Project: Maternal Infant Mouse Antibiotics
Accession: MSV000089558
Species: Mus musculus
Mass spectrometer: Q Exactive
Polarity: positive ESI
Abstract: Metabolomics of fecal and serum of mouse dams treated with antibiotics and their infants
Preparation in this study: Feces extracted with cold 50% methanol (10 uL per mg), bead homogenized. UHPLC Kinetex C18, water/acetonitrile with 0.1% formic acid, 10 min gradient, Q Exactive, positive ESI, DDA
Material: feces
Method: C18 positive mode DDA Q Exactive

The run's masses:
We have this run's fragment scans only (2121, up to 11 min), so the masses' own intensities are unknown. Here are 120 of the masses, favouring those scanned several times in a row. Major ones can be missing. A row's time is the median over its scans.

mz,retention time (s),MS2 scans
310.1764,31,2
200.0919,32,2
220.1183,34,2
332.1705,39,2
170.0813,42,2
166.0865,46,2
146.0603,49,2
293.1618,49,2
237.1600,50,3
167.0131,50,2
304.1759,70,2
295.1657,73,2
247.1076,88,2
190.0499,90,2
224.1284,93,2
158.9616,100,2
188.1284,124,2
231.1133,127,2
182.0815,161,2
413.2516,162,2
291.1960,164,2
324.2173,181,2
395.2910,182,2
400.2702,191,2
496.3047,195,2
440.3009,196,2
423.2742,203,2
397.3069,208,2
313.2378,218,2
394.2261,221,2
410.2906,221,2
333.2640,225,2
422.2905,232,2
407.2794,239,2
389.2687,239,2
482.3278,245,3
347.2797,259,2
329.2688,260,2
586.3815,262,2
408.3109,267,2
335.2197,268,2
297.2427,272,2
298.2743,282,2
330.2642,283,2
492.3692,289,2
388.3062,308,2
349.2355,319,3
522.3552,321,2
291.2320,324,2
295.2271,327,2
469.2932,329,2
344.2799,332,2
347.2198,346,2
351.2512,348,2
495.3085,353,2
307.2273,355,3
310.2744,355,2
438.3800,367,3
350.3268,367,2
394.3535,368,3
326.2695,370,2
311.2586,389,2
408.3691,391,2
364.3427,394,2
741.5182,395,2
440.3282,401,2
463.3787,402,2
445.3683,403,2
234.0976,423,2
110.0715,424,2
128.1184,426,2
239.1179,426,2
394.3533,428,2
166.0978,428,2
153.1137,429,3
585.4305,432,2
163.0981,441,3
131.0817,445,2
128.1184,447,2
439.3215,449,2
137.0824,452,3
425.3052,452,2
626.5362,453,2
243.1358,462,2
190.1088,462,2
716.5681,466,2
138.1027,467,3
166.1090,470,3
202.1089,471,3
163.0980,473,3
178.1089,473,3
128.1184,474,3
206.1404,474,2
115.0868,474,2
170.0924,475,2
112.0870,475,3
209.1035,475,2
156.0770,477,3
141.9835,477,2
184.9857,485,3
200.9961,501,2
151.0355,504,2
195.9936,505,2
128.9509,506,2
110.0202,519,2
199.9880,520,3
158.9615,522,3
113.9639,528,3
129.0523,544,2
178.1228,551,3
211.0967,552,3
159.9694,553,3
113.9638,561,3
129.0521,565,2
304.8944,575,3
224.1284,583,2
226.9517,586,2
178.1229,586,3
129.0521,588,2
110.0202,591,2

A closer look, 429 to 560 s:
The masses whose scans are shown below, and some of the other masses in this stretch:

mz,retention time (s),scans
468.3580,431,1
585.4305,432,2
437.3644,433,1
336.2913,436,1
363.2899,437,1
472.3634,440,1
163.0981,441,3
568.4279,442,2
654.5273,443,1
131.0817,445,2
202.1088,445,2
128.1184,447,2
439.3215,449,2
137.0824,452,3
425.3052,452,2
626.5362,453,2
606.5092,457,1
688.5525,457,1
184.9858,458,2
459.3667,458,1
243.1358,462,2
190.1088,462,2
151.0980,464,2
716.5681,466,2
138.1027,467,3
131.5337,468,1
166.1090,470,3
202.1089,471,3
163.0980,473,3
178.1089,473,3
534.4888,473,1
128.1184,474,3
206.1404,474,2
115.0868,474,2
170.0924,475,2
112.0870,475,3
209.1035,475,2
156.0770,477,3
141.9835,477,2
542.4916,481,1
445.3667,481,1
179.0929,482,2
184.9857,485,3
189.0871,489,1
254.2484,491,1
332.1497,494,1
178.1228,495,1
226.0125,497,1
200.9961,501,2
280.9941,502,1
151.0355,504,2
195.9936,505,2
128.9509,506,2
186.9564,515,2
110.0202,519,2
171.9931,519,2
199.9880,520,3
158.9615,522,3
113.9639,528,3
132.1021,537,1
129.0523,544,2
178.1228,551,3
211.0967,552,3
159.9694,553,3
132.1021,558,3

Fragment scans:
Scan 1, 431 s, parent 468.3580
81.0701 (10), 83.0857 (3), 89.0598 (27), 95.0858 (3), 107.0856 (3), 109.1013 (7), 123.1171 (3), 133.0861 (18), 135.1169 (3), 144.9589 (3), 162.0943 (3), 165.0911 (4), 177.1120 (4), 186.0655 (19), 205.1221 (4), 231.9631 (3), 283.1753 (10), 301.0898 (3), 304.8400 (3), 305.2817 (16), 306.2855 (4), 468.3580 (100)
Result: By mass alone: 123.1171 C9H15+, 109.1013 C8H13+, 107.0856 C8H11+, 95.0858 C7H11+, 89.0598 C4H9O2+, 83.0857 C6H11+, 81.0701 C6H9+.

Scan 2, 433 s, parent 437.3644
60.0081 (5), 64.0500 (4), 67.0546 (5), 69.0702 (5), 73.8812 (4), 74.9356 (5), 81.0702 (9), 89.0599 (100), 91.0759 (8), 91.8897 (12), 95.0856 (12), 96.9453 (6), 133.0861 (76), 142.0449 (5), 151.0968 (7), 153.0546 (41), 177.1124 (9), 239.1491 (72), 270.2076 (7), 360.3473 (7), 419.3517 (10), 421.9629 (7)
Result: By mass alone: 153.0546 C8H9O3+, 151.0968 C6H15O4+, 95.0856 C7H11+, 91.0759 C4H11O2+, 89.0599 C4H9O2+, 81.0702 C6H9+, 69.0702 C5H9+.

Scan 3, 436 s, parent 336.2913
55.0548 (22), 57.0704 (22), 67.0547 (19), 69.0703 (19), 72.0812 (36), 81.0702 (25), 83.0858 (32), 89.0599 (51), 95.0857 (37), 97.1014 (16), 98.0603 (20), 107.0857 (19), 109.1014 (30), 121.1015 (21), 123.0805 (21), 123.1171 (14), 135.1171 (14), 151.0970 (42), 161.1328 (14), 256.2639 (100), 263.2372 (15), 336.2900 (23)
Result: By mass alone: 161.1328 C12H17+, 123.1171 C9H15+, 123.0805 C8H11O+, 109.1014 C8H13+, 107.0857 C8H11+, 98.0603 C5H8NO+, 97.1014 C7H13+, 95.0857 C7H11+, 89.0599 C4H9O2+, 83.0858 C6H11+, 81.0702 C6H9+, 72.0812 C4H10N+, 69.0703 C5H9+, 67.0547 C5H7+, 57.0704 C4H9+, 55.0548 C4H7+.

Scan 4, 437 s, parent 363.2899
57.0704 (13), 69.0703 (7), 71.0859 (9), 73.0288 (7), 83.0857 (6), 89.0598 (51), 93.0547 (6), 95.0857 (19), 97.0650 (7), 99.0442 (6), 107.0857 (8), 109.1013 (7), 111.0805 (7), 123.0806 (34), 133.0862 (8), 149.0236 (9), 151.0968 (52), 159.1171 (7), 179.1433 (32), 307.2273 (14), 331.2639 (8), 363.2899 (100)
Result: Ion formula C23H39O3+; adduct and structure open. Estimated probability 0.93.
Chance of each structure for C23H38O3 [M+H]+: methyl 11-(3,4-dimethyl-5-pentylfuran-2-yl)undec-10-enoate, CCCCCc1oc(C=CCCCCCCCCC(=O)OC)c(C)c1C 12% | other 88%
Fragment ions: 57.0704: C4H9+ | 69.0703: C5H9+ | 71.0859: C5H11+ | 73.0288: C3H5O2+ | 83.0857: C6H11+ | 93.0547: C3H9O3+ | 95.0857: C7H11+ | 97.0650: C6H9O+ | 99.0442: C5H7O2+ | 107.0857: C8H11+ | 109.1013: C8H13+ | 111.0805: C7H11O+ | 123.0806: C8H11O+ | 159.1171: C12H15+ | 179.1433: C12H19O+ | 307.2273: C19H31O3+ | 331.2639: C22H35O2+ | 363.2899: C23H39O3+ precursor

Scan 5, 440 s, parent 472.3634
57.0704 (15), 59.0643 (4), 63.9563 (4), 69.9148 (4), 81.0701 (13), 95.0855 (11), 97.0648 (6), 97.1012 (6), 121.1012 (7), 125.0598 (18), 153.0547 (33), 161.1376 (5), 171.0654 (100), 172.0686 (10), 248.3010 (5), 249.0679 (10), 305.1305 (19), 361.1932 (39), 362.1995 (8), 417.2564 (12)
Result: C26H50NO6+; most likely C26H46O6 as [M+NH4]+. No structure assigned. Estimated probability 0.88.
Fragment ions: 57.0704: C4H9+ | 81.0701: C6H9+ | 95.0855: C7H11+ | 97.0648: C6H9O+ | 97.1012: C7H13+ | 125.0598: C7H9O2+ | 153.0547: C8H9O3+ | 171.0654: C8H11O4+

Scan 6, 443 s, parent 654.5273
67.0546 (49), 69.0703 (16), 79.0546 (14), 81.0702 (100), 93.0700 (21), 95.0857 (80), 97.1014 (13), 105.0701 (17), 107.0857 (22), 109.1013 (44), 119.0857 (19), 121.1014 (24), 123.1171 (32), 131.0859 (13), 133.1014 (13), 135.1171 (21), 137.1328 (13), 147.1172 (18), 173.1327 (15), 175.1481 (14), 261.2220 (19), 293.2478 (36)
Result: By mass alone: 173.1327 C13H17+, 147.1172 C11H15+, 137.1328 C10H17+, 131.0859 C10H11+, 123.1171 C9H15+, 119.0857 C9H11+, 109.1013 C8H13+, 107.0857 C8H11+, 105.0701 C8H9+, 97.1014 C7H13+, 95.0857 C7H11+, 93.0700 C7H9+, 81.0702 C6H9+, 79.0546 C6H7+, 69.0703 C5H9+, 67.0546 C5H7+. Formula candidates: C45H68NO2+, score 0.26.

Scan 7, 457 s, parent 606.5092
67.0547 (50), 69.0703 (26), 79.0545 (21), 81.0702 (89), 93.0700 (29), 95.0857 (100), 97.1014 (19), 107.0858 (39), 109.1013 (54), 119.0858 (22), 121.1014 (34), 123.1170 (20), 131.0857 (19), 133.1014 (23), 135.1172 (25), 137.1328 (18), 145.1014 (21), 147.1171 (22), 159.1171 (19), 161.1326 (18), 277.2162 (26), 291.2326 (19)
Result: C37H68NO5+; most likely C37H64O5 as [M+NH4]+. No structure assigned. Estimated probability 0.74.
Fragment ions: 67.0547: C5H7+ | 69.0703: C5H9+ | 79.0545: C6H7+ | 81.0702: C6H9+ | 93.0700: C7H9+ | 95.0857: C7H11+ | 97.1014: C7H13+ | 107.0858: C8H11+ | 109.1013: C8H13+ | 119.0858: C9H11+ | 123.1170: C9H15+ | 131.0857: C10H11+ | 137.1328: C10H17+ | 145.1014: C11H13+ | 147.1171: C11H15+ | 159.1171: C12H15+ | 161.1326: C12H17+ | 277.2162: C18H29O2+ | 291.2326: C19H31O2+

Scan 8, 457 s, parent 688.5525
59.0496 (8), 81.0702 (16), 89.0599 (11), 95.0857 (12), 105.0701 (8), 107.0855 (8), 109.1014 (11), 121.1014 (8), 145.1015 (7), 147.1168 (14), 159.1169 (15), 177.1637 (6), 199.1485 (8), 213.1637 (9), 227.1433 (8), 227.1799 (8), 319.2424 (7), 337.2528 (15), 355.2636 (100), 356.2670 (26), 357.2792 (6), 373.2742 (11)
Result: [M+NH4]+ of C42H70O6; a weak lead is cholic acid-C18:2, CCCCCC=CCC=CCCCCCCCC(=O)OC1CCC2(C)C(C1)CC(O)C1C2CC(O)C2(C)C(C(C)CCC(=O)O)CCC12 or something close to it. Estimated probability 0.68.
Fragment ions: 59.0496: C3H7O+ | 81.0702: C6H9+ | 95.0857: C7H11+ | 105.0701: C8H9+ | 107.0855: C8H11+ | 109.1014: C8H13+ | 145.1015: C11H13+ | 147.1168: C11H15+ | 159.1169: C12H15+ | 177.1637: C13H21+ | 199.1485: C15H19+ | 213.1637: C16H21+ | 227.1433: C16H19O+ | 227.1799: C17H23+ | 319.2424: C24H31+ | 337.2528: C24H33O+ | 355.2636: C24H35O2+ | 357.2792: C24H37O2+ | 373.2742: C24H37O3+

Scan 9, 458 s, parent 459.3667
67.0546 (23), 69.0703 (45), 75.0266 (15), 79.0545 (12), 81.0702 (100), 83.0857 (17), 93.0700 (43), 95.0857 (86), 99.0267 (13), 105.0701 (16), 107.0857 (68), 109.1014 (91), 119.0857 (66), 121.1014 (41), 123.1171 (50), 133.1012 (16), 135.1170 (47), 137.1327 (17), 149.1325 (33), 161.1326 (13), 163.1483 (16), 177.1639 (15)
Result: Formula candidates: C30H51OS+, score 0.77. Assuming C30H51OS+: assigned product ions: 177.1639 C13H21+, 163.1483 C12H19+, 161.1326 C12H17+, 149.1325 C11H17+, 137.1327 C10H17+, 123.1171 C9H15+, 119.0857 C9H11+, 109.1014 C8H13+, 107.0857 C8H11+, 105.0701 C8H9+, 99.0267 C5H7S+, 95.0857 C7H11+, 93.0700 C7H9+, 83.0857 C6H11+, 81.0702 C6H9+, 79.0545 C6H7+, 75.0266 C3H7S+, 69.0703 C5H9+, 67.0546 C5H7+.

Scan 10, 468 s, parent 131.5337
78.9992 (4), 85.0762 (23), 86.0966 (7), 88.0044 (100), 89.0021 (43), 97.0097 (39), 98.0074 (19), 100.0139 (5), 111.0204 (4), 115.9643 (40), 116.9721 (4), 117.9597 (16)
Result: Not annotated.

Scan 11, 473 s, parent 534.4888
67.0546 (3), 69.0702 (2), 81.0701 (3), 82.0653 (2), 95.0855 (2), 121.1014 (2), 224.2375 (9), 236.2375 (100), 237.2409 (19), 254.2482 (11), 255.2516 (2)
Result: A weak lead: Cer 34:3;O2, C34H63NO3, [M+H]+. Estimated probability 0.67.
Fragment ions: 224.2375: C15H30N+ | 236.2375: C16H30N+ | 254.2482: C16H32NO+

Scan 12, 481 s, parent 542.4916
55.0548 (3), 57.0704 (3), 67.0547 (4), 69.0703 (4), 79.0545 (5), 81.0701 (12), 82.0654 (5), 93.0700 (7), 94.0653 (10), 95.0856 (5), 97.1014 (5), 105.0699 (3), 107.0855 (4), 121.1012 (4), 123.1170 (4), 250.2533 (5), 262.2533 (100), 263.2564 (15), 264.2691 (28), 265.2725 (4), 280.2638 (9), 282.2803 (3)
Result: A weak lead: Cer 36:4;O2, C36H65NO3, [M+H-H2O]+. Estimated probability 0.59.
Fragment ions: 67.0547: C5H7+ | 79.0545: C6H7+ | 81.0701: C6H9+ | 82.0654: C5H8N+ | 93.0700: C7H9+ | 94.0653: C6H8N+ | 95.0856: C7H11+ | 97.1014: C7H13+ | 107.0855: C8H11+ | 250.2533: C17H32N+ | 262.2533: C18H32N+ | 264.2691: C18H34N+ | 280.2638: C18H34NO+

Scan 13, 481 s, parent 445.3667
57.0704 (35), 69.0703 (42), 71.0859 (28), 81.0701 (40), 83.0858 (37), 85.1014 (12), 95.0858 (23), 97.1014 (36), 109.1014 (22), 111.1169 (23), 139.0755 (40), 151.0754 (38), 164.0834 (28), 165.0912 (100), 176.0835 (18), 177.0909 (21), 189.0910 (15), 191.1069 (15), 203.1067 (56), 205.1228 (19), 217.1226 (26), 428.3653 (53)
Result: C29H49O3+; most likely C29H48O3 as [M+H]+. No structure assigned. Estimated probability 0.71.
Chance of each structure for C29H48O3 [M+H]+: Cc1c(C)c2c(c(C)c1O)CC(=O)C(C)(CCCC(C)CCCC(C)CCCC(C)C)O2 8% | Cc1c(C)c2c(c(C)c1O)C(=O)CC(C)(CCCC(C)CCCC(C)CCCC(C)C)O2 4% | CC(=CC(=O)c1c(C)c(O)c(C)c(C)c1O)CCCC(C)CCCC(C)CCCC(C)C 4% | Cc1c(C)c2c(c(C)c1O)C1OC1C(C)(CCCC(C)CCCC(C)CCCC(C)C)O2 (in silico) 3% | other 81%
Fragment ions: 57.0704: C4H9+ | 69.0703: C5H9+ | 71.0859: C5H11+ | 81.0701: C6H9+ | 83.0858: C6H11+ | 85.1014: C6H13+ | 95.0858: C7H11+ | 97.1014: C7H13+ | 109.1014: C8H13+ | 111.1169: C8H15+ | 139.0755: C8H11O2+ | 151.0754: C9H11O2+ | 164.0834: C10H12O2+• | 165.0912: C10H13O2+ | 176.0835: C11H12O2+• | 177.0909: C11H13O2+ | 189.0910: C12H13O2+ | 191.1069: C12H15O2+ | 203.1067: C13H15O2+ | 205.1228: C13H17O2+ | 217.1226: C14H17O2+ | 428.3653: C29H48O2+•

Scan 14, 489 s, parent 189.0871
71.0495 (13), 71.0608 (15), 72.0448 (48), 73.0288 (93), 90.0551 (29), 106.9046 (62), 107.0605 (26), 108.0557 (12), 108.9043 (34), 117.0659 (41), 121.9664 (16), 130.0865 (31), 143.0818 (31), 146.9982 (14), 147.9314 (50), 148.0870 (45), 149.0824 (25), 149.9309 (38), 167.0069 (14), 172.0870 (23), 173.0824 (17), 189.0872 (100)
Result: Tentative composition C7H13N2O4+. This spectrum alone may not be enough to confirm it.

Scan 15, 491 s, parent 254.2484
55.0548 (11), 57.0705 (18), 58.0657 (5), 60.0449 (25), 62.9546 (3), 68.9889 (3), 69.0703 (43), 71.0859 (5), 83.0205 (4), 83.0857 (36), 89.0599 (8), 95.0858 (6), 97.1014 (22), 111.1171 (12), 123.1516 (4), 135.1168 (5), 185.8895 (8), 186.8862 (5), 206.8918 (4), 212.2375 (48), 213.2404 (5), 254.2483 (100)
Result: C16H32NO+; most likely C16H31NO as [M+H]+. No structure assigned. Estimated probability 0.79.
Fragment ions: 55.0548: C4H7+ | 57.0705: C4H9+ | 58.0657: C3H8N+ | 60.0449: C2H6NO+ | 69.0703: C5H9+ | 71.0859: C5H11+ | 83.0857: C6H11+ | 95.0858: C7H11+ | 97.1014: C7H13+ | 111.1171: C8H15+ | 212.2375: C14H30N+ | 254.2483: C16H32NO+ precursor

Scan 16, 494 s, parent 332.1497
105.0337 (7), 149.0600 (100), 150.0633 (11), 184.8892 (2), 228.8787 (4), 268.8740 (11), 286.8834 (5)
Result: Tentative composition C18H22NO5+. This ion alone may not settle the call. Estimated probability 0.83.
Fragment ions: 105.0337: C7H5O+ | 149.0600: C9H9O2+

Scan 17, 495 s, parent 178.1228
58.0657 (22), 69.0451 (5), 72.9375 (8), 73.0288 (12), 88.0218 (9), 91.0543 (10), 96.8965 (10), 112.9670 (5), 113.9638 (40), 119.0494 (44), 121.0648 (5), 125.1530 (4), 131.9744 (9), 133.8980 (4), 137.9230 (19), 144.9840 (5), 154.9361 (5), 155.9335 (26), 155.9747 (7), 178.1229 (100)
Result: Tentative composition C11H16NO+.

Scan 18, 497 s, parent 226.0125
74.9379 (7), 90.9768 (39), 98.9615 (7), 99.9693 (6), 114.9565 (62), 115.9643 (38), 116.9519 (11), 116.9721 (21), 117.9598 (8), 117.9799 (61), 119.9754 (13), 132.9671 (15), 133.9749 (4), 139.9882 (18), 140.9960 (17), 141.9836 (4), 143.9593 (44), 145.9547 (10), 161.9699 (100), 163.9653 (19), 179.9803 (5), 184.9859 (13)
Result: Likely inorganic or metal-containing ion. Estimated probability 0.80.

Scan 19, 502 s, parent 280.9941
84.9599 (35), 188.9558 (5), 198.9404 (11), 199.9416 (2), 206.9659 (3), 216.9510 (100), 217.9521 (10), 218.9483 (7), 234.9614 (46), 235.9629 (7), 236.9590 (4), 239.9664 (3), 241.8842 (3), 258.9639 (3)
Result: Likely inorganic or metal-containing ion. Estimated probability 0.80.

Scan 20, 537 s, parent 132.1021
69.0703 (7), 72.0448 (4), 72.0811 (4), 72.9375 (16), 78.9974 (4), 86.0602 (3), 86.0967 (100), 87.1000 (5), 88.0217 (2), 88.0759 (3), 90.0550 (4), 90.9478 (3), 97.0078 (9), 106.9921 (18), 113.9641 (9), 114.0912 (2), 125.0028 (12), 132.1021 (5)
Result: C6H14NO2+; most likely C6H13NO2 as [M+H]+. No structure assigned. Estimated probability 0.90. Likely class: Carboxylic acids and derivatives.
Chance of each structure for C6H13NO2 [M+H]+: Leucine, CC(C)CC(N)C(=O)O 10% | Norleucine, CCCCC(N)C(=O)O 4% | Isoleucine, CCC(C)C(N)C(=O)O 3% | other 83%
Fragment ions: 69.0703: C5H9+ | 72.0811: C4H10N+ | 86.0967: C5H12N+ | 132.1021: C6H14NO2+ precursor

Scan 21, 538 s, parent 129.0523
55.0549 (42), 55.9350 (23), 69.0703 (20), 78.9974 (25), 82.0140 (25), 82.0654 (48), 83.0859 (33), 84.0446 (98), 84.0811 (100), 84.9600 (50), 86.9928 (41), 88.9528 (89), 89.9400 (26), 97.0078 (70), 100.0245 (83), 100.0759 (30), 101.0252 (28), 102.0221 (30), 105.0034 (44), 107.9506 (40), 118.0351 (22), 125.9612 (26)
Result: By mass alone: 84.0446 C4H6NO+.

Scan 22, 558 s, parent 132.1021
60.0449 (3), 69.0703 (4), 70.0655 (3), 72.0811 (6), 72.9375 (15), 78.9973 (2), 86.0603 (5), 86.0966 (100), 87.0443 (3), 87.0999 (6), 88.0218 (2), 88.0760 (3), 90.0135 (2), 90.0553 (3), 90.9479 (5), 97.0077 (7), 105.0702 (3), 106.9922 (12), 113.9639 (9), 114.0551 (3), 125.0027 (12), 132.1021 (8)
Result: C6H14NO2+; most likely C6H13NO2 as [M+H]+. No structure assigned. Estimated probability 0.81.
Fragment ions: 69.0703: C5H9+ | 72.0811: C4H10N+ | 86.0603: C4H8NO+ | 86.0966: C5H12N+ | 132.1021: C6H14NO2+ precursor

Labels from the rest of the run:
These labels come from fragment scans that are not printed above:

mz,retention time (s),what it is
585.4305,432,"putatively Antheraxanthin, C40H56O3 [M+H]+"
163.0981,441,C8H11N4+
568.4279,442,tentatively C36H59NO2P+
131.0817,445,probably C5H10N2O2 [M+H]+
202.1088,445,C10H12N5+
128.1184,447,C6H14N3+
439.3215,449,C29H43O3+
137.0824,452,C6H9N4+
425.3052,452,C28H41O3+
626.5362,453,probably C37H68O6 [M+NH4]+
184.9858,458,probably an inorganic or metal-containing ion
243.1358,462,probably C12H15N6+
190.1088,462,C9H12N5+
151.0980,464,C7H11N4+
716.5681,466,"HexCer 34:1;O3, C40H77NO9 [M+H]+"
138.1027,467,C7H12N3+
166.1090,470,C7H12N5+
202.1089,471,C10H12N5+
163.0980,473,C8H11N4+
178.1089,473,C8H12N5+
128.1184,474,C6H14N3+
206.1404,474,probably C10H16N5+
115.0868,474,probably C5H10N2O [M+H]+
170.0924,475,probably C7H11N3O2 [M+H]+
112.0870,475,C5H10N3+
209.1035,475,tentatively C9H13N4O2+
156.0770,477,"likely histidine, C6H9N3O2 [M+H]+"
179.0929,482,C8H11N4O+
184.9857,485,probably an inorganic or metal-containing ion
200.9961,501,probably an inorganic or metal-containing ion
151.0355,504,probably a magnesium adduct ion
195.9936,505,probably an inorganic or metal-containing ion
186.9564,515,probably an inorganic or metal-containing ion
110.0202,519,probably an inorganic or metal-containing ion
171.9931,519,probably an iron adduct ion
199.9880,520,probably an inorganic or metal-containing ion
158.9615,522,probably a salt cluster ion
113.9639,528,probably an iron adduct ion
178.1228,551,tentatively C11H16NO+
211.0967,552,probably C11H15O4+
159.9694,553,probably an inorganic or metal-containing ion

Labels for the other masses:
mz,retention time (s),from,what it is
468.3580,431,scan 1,unlabelled
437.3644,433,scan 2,unlabelled
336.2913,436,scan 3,unlabelled
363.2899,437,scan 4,C23H39O3+
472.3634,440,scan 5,probably C26H46O6 [M+NH4]+
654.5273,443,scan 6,unlabelled
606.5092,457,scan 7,probably C37H64O5 [M+NH4]+
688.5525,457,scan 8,"tentatively cholic acid-C18:2 or an isomer, C42H70O6 [M+NH4]+"
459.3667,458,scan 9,unlabelled
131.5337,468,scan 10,unlabelled
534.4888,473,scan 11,"tentatively Cer 34:3;O2, C34H63NO3 [M+H]+"
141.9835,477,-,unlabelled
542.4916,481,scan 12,"tentatively Cer 36:4;O2, C36H65NO3 [M+H-H2O]+"
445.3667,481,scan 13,probably C29H48O3 [M+H]+
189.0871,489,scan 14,tentatively C7H13N2O4+
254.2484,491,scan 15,probably C16H31NO [M+H]+
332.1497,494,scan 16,tentatively C18H22NO5+
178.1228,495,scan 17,tentatively C11H16NO+
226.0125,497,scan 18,probably an inorganic or metal-containing ion
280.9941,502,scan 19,probably an inorganic or metal-containing ion
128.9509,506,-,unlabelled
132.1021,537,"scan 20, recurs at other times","probably C6H13NO2 [M+H]+ (perhaps background, or a peak's tail)"
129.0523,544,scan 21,unlabelled
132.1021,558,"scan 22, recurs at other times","probably C6H13NO2 [M+H]+ (perhaps background, or a peak's tail)"